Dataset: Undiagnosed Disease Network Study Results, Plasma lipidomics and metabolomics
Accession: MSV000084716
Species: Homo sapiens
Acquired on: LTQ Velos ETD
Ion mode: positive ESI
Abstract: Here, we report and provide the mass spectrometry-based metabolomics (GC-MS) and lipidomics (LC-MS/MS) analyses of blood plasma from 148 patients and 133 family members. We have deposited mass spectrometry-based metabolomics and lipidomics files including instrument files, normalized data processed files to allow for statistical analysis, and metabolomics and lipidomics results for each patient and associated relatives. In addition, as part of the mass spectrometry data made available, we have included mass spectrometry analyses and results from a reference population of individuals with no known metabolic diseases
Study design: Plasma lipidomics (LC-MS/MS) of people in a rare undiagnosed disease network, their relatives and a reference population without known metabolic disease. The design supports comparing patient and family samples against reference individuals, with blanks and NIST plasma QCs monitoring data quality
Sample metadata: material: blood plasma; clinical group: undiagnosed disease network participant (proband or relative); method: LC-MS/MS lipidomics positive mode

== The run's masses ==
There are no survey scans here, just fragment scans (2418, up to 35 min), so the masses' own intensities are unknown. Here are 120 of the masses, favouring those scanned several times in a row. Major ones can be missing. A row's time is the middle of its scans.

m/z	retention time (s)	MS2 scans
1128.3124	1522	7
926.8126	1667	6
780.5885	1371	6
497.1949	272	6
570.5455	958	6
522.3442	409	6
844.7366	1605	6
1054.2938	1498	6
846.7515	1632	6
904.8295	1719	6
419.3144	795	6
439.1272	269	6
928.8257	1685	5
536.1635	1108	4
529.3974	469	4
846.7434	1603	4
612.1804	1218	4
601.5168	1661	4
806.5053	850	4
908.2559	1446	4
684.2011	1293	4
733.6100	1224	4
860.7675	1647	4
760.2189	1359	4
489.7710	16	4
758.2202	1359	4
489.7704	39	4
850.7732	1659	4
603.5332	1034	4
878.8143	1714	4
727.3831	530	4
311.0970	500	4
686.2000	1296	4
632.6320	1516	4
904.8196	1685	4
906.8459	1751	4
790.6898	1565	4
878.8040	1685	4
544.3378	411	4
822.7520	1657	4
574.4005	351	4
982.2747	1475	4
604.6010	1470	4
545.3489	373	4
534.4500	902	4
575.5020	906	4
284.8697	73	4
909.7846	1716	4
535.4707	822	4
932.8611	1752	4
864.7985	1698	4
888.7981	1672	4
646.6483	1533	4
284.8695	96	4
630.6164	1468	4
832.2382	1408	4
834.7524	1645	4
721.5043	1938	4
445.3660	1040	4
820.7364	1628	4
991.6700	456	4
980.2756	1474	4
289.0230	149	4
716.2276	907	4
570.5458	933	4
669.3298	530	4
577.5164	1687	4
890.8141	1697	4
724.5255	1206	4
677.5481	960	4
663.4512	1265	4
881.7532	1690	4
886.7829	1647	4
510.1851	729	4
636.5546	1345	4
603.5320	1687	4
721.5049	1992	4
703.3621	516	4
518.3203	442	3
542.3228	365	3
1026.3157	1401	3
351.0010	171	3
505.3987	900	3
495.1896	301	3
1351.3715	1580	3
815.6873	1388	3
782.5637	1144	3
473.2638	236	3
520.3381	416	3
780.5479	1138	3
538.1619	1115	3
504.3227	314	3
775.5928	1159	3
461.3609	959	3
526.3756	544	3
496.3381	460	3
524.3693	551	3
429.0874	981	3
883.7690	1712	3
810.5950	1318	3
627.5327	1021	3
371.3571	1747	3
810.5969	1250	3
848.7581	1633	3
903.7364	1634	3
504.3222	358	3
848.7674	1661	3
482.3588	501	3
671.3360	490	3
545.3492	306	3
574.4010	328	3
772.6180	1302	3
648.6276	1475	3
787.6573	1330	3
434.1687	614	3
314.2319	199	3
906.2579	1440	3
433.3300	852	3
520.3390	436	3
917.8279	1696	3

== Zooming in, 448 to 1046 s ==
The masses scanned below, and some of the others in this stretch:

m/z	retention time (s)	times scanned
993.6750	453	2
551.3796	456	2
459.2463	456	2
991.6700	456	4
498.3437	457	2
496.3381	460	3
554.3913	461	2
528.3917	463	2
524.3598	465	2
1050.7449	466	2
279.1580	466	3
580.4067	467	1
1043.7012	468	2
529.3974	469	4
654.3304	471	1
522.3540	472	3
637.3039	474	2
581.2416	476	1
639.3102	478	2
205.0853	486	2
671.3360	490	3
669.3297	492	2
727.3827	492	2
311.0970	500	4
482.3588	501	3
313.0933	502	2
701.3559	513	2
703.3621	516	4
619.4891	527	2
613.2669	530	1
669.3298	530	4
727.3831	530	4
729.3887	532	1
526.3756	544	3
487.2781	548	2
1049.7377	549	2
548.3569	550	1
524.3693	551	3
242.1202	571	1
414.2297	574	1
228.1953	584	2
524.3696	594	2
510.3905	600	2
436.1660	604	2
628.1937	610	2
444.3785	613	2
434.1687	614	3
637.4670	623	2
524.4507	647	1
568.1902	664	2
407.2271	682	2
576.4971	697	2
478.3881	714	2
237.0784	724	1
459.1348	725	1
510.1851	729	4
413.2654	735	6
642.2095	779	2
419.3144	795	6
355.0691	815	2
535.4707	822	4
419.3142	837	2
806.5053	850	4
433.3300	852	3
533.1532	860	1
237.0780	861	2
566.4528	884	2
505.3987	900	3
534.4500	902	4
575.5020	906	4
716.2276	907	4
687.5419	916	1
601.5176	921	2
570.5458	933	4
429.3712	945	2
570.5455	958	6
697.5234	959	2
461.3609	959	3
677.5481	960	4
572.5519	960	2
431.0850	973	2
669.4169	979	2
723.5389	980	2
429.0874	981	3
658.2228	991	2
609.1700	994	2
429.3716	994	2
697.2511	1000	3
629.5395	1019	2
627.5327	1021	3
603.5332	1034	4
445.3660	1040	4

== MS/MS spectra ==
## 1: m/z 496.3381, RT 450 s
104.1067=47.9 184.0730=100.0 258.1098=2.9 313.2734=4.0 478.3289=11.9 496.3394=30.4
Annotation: [M+H]+ of LPC 16:0, C24H50NO7P (rule-based lipid annotation). Branching and the place of the chain on the backbone are not determined.
Annotated peaks:
  104.1067 C5H14NO+
  184.0730 C5H15NO4P+
  313.2734 C19H37O3+ (C5H14NO4P lost)
  478.3289 C24H49NO6P+ (H2O lost)
  496.3394 C24H51NO7P+ precursor

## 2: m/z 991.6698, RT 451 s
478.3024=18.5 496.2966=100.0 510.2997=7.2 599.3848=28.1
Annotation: Elutes with scan 1, and together they fit one molecule, C24H50NO7P, as [M+H]+ there and [2M+H]+ here. The ion is then C48H101N2O14P2+.
Annotated peaks:
  478.3024 C26H42N2O6+•
  496.2966 C30H43NO3P+
  510.2997 C34H40NO3+
  599.3848 C29H61O8P2+

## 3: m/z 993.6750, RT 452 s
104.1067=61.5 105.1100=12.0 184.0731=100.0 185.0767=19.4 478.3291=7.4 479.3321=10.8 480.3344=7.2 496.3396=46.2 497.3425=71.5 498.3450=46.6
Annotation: Best ion formula, uncertain: C48H101N2O14P2+. The selected precursor is its M+2 isotope peak. (p = 0.85)

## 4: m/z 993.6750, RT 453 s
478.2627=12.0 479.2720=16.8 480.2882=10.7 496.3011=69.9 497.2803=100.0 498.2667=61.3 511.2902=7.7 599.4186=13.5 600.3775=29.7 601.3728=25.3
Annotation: Best ion formula, uncertain: C48H101N2O14P2+. The selected precursor is its M+2 isotope peak. (p = 0.83)

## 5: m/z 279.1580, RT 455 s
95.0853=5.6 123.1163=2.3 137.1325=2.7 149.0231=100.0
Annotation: [M+H]+ of C16H22O4; a weak lead is Dibutyl phthalate, CCCCOC(=O)c1ccccc1C(=O)OCCCC or something close to it. (p = 0.52). Likely class: Benzene and substituted derivatives.
Annotated peaks:
  95.0853 C7H11+ (C9H12O4 lost)
  149.0231 C8H5O3+ (C8H18O lost)

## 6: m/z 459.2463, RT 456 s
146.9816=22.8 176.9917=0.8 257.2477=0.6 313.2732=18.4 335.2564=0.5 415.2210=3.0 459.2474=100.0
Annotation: [M+Na]+ of C21H41O7P; a weak lead is C=COP(=O)(O)OCC(O)COC(=O)CCCCCCCCCCCCCCC or something close to it. (p = 0.51). Likely class: Glycerophospholipids.
Annotated peaks:
  146.9816 C2H5NaO4P+
  313.2732 C19H37O3+ (C2H4NaO4P lost)
  415.2210 C19H37NaO6P+ (C2H4O lost)
  459.2474 C21H41NaO7P+ precursor
Ranked candidates for C21H41O7P [M+Na]+:
  C=COP(=O)(O)OCC(O)COC(=O)CCCCCCCCCCCCCCC: 0.25
  CCCCCCCCCCCCCCCC(=O)OCC(O)COP1(=O)OCCO1 (in silico): 0.10
  something else: 0.65

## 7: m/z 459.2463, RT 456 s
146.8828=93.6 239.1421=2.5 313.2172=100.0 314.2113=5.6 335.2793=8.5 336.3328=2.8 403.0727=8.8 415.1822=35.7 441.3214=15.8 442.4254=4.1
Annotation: Best ion formula, uncertain: C21H41NaO7P+. A better scan would help confirm this.

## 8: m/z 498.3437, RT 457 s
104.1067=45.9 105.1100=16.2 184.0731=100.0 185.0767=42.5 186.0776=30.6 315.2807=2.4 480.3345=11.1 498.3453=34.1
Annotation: Precursor loses H2O to 480.3345. By mass alone: 104.1067 C5H14NO+. Possible markers: 104.1067 (choline). No confident formula. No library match.

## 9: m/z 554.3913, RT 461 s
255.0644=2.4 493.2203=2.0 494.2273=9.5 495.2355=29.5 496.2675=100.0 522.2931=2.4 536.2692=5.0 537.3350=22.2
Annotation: Best ion formula, uncertain: C26H57N3O7P+. A better scan would help confirm this. Much of the strong signal is not assigned to this ion.

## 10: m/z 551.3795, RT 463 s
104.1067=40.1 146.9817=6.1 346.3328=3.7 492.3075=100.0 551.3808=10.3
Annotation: Precursor loses C3H9N to 492.3075. By mass alone: 104.1067 C5H14NO+. Possible markers: 104.1067 (choline). No confident formula. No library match.

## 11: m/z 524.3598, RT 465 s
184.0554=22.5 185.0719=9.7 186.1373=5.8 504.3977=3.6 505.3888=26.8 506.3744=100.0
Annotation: Best ion formula, uncertain: C26H53NO7P+. The selected precursor is its M+2 isotope peak.

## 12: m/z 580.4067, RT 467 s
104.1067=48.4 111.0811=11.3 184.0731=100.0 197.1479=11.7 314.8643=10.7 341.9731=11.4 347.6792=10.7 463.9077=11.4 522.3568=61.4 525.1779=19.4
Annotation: Best ion formula, uncertain: C28H59N3O7P+. A better scan would help confirm this. (p = 0.72).
Annotated peaks:
  104.1067 C5H14NO+
  111.0811 C7H11O+
  184.0731 C5H15NO4P+

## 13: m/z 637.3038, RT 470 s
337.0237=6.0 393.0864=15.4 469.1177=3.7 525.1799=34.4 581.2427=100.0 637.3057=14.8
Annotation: Best ion formula, uncertain: C33H51O8P2+. This ion alone may not settle the call. (p = 0.67).
Annotated peaks:
  337.0237 C11H15O8P2+
  393.0864 C15H23O8P2+
  525.1799 C25H35O8P2+ (C8H16 lost)
  581.2427 C29H43O8P2+ (C4H8 lost)
  637.3057 C33H51O8P2+ precursor

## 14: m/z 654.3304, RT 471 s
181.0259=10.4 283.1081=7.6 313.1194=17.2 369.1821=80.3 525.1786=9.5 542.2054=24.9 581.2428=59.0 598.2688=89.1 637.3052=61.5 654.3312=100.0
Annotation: Best ion formula, uncertain: C33H54NO8P2+. A better scan would help confirm this. (p = 0.71).
Annotated peaks:
  181.0259 C5H10O5P+
  283.1081 C14H20O4P+
  313.1194 C15H22O5P+
  369.1821 C19H30O5P+
  525.1786 C25H35O8P2+ (C8H19N lost)
  542.2054 C25H38NO8P2+ (C8H16 lost)
  581.2428 C29H43O8P2+ (C4H11N lost)
  598.2688 C29H46NO8P2+ (C4H8 lost)
  637.3052 C33H51O8P2+ (NH3 lost)
  654.3312 C33H54NO8P2+ precursor

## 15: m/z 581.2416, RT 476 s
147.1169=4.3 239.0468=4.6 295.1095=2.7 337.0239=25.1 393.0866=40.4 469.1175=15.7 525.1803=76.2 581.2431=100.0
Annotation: Precursor loses C4H8 to 525.1803. By mass alone: 147.1169 C11H15+. Formula candidates: C29H43O8P2+ 0.12. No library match.

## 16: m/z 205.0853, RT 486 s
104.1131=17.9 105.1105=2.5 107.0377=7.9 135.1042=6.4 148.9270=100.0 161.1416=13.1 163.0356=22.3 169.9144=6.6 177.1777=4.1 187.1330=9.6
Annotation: Best ion formula, uncertain: C12H13O3+. A better scan would help confirm this. Much of the strong signal is not assigned to this ion.

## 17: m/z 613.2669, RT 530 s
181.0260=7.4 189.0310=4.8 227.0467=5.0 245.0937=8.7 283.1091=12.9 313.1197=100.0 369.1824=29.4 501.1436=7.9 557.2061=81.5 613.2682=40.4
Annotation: Precursor loses C4H8 to 557.2061. Formula candidates: C30H47O9P2+ 0.26. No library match.

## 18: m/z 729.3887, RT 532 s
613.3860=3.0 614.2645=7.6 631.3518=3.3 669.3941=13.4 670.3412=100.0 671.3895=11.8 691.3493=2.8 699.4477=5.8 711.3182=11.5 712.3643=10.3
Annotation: Precursor loses NH3 to 712.3643. Formula candidates: C46H53N2O6+ 0.41. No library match.

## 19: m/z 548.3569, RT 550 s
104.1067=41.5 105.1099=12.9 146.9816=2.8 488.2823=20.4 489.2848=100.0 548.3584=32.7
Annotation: Best ion formula, uncertain: C26H54NNaO7P+. The selected precursor is its M+2 isotope peak.

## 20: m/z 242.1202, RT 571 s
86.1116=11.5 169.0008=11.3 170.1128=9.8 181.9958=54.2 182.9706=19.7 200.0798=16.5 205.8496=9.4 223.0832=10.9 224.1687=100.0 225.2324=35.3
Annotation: Best ion formula, uncertain: C12H20NO2S+. A better scan would help confirm this. Much of the strong signal is not assigned to this ion.

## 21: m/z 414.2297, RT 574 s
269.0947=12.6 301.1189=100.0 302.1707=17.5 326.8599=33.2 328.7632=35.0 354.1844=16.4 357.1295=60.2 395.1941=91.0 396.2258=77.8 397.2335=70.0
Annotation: No confident formula. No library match.

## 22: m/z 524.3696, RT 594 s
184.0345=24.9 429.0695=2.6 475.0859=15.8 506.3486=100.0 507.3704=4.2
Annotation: Best ion formula, uncertain: C26H55NO7P+. A better scan would help confirm this. Much of the strong signal is not assigned to this ion.

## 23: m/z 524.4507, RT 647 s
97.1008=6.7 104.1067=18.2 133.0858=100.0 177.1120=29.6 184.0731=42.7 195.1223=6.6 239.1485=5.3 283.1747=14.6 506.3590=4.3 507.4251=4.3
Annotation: By mass alone: 133.0858 C6H13O3+, 104.1067 C5H14NO+, 97.1008 C7H13+. Possible markers: 133.0858 (polyethylene glycol unit), 104.1067 (choline). No confident formula. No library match.

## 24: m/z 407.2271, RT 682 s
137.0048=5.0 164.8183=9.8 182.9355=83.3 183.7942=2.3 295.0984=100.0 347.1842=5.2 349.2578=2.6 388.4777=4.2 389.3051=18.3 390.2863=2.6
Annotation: Ion formula C20H39O4S2+; adduct and structure open. A better scan would help confirm this. Much of the strong signal is not assigned to this ion.

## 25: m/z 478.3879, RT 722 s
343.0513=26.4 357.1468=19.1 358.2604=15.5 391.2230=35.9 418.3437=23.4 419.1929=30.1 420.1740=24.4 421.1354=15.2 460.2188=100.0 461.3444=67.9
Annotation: Best ion formula, uncertain: C29H52NO4+. Much of the strong signal is not assigned to this ion.

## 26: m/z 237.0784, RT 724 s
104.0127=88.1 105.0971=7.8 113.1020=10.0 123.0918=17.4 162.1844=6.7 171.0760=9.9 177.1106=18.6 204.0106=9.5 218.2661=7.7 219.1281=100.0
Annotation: By mass alone: 123.0918 C7H11N2+. No confident formula. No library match.

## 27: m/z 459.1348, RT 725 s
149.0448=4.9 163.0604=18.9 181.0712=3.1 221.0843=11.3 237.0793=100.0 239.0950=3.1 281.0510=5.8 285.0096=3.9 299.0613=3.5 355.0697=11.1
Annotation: Formula candidates: C18H27N4O6S2+ 0.17. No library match.

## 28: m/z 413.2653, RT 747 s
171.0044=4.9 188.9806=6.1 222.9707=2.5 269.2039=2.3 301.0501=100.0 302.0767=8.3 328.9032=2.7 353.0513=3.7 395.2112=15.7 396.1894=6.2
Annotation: Best ion formula, uncertain: C24H38NaO4+. This ion alone may not settle the call.

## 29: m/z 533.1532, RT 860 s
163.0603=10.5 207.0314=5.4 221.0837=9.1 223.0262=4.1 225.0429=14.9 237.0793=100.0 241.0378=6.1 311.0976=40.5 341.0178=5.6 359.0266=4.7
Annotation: Formula candidates: C20H29N4O11S+ 0.20. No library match.

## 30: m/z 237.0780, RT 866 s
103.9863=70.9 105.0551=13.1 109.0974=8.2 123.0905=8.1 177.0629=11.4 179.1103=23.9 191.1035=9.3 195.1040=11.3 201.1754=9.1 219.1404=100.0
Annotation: By mass alone: 105.0551 C4H9O3+. No confident formula. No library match.

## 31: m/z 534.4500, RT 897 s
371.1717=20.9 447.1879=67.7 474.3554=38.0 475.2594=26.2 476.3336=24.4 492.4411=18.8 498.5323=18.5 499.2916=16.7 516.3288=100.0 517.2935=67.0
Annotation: Best ion formula, uncertain: C33H60NO4+. A better scan would help confirm this. Much of the strong signal is not assigned to this ion.

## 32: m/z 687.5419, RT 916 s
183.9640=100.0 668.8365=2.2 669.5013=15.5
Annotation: Likely inorganic or metal-containing ion. (p = 0.65)

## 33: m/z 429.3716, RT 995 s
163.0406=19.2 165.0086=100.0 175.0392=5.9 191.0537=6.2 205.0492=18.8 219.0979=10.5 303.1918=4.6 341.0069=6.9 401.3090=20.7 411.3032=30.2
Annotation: Ion formula C29H49O2+; adduct and structure open. A better scan would help confirm this. Much of the strong signal is not assigned to this ion.

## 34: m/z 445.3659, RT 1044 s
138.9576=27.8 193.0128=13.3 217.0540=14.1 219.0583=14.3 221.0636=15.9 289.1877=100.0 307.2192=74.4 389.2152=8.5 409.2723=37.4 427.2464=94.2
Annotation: Best ion formula, uncertain: C29H49O3+. A better scan would help confirm this. Much of the strong signal is not assigned to this ion.

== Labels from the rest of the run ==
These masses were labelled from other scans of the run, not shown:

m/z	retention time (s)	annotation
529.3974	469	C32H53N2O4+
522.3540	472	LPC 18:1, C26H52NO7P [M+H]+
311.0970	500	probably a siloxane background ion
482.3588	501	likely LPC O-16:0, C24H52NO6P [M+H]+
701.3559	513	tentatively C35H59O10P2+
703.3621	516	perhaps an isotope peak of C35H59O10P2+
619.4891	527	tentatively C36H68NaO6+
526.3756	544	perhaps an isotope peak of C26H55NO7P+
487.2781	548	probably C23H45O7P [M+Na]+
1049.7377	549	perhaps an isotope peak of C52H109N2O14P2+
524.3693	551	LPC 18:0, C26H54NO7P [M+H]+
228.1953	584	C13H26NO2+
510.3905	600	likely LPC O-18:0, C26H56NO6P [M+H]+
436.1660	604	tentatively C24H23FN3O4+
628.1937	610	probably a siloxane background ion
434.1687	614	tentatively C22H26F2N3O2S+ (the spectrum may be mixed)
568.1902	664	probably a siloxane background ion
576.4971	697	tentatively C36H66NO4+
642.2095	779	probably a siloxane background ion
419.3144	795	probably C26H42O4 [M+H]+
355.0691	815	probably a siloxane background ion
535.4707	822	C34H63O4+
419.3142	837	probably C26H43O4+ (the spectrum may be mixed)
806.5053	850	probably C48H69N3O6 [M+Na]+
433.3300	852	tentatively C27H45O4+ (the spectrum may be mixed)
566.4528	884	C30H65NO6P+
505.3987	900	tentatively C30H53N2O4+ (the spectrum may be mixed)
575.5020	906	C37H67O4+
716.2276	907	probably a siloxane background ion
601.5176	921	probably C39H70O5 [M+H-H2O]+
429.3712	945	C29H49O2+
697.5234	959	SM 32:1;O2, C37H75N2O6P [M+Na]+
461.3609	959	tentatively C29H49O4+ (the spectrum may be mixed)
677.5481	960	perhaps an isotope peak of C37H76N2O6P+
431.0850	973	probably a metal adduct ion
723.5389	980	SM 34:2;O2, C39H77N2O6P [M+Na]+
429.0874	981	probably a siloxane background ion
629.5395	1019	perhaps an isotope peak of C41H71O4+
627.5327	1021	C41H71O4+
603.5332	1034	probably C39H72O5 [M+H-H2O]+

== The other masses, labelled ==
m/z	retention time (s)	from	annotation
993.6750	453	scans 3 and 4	perhaps an isotope peak of C48H101N2O14P2+
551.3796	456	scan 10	unassigned
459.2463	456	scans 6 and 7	tentatively C=COP(=O)(O)OCC(O)COC(=O)CCCCCCCCCCCCCCC or an isomer, C21H41O7P [M+Na]+
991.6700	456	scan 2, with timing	probably [2M+H]+ of the molecule that gives 496.3381 (LPC 16:0)
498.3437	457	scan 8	unassigned
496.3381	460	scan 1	LPC 16:0, C24H50NO7P [M+H]+
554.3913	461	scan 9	tentatively C26H57N3O7P+ (the spectrum may be mixed)
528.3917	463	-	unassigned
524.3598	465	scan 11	perhaps an isotope peak of C26H53NO7P+
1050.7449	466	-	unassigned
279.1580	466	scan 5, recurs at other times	tentatively Dibutyl phthalate or an isomer, C16H22O4 [M+H]+, usually a lab contaminant (perhaps background, or a peak's tail)
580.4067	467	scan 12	tentatively C28H59N3O7P+
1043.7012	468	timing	probably [2M+H]+ of the molecule that gives 522.3540 (LPC 18:1)
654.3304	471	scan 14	tentatively C33H54NO8P2+
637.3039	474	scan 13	tentatively C33H51O8P2+
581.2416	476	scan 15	unassigned
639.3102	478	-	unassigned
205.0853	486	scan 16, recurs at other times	tentatively C12H13O3+ (the spectrum may be mixed) (perhaps background, or a peak's tail)
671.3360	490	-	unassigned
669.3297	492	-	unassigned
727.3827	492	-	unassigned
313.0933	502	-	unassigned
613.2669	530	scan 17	unassigned
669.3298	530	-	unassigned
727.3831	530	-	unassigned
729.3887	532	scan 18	unassigned
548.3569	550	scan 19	perhaps an isotope peak of C26H54NNaO7P+
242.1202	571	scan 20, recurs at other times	tentatively C12H20NO2S+ (the spectrum may be mixed) (perhaps background, or a peak's tail)
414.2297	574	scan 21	unassigned
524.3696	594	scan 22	tentatively C26H55NO7P+ (the spectrum may be mixed)
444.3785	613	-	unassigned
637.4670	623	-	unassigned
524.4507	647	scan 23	unassigned
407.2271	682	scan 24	probably C20H39O4S2+ (the spectrum may be mixed)
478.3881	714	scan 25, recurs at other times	tentatively C29H52NO4+ (the spectrum may be mixed) (perhaps background, or a peak's tail)
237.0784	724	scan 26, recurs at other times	unassigned (perhaps background, or a peak's tail)
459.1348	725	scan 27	unassigned
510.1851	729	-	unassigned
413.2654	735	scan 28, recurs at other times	tentatively C24H38NaO4+ (perhaps background, or a peak's tail)
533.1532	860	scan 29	unassigned
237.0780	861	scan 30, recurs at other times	unassigned (perhaps background, or a peak's tail)
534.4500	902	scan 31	tentatively C33H60NO4+ (the spectrum may be mixed)
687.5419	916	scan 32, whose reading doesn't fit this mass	unassigned
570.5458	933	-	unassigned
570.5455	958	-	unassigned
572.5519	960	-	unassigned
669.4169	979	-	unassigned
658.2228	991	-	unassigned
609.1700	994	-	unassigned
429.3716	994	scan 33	probably C29H49O2+ (the spectrum may be mixed)
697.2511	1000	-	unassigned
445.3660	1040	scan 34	tentatively C29H49O3+ (the spectrum may be mixed)

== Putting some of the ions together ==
- At 460 s, 2 masses probably come from one molecule, LPC 16:0 (C24H50NO7P): 496.3381 [M+H]+ and 991.6700 [2M+H]+.
- At 472 s, 2 masses probably come from one molecule, LPC 18:1 (C26H52NO7P): 522.3540 [M+H]+ and 1043.7012 [2M+H]+.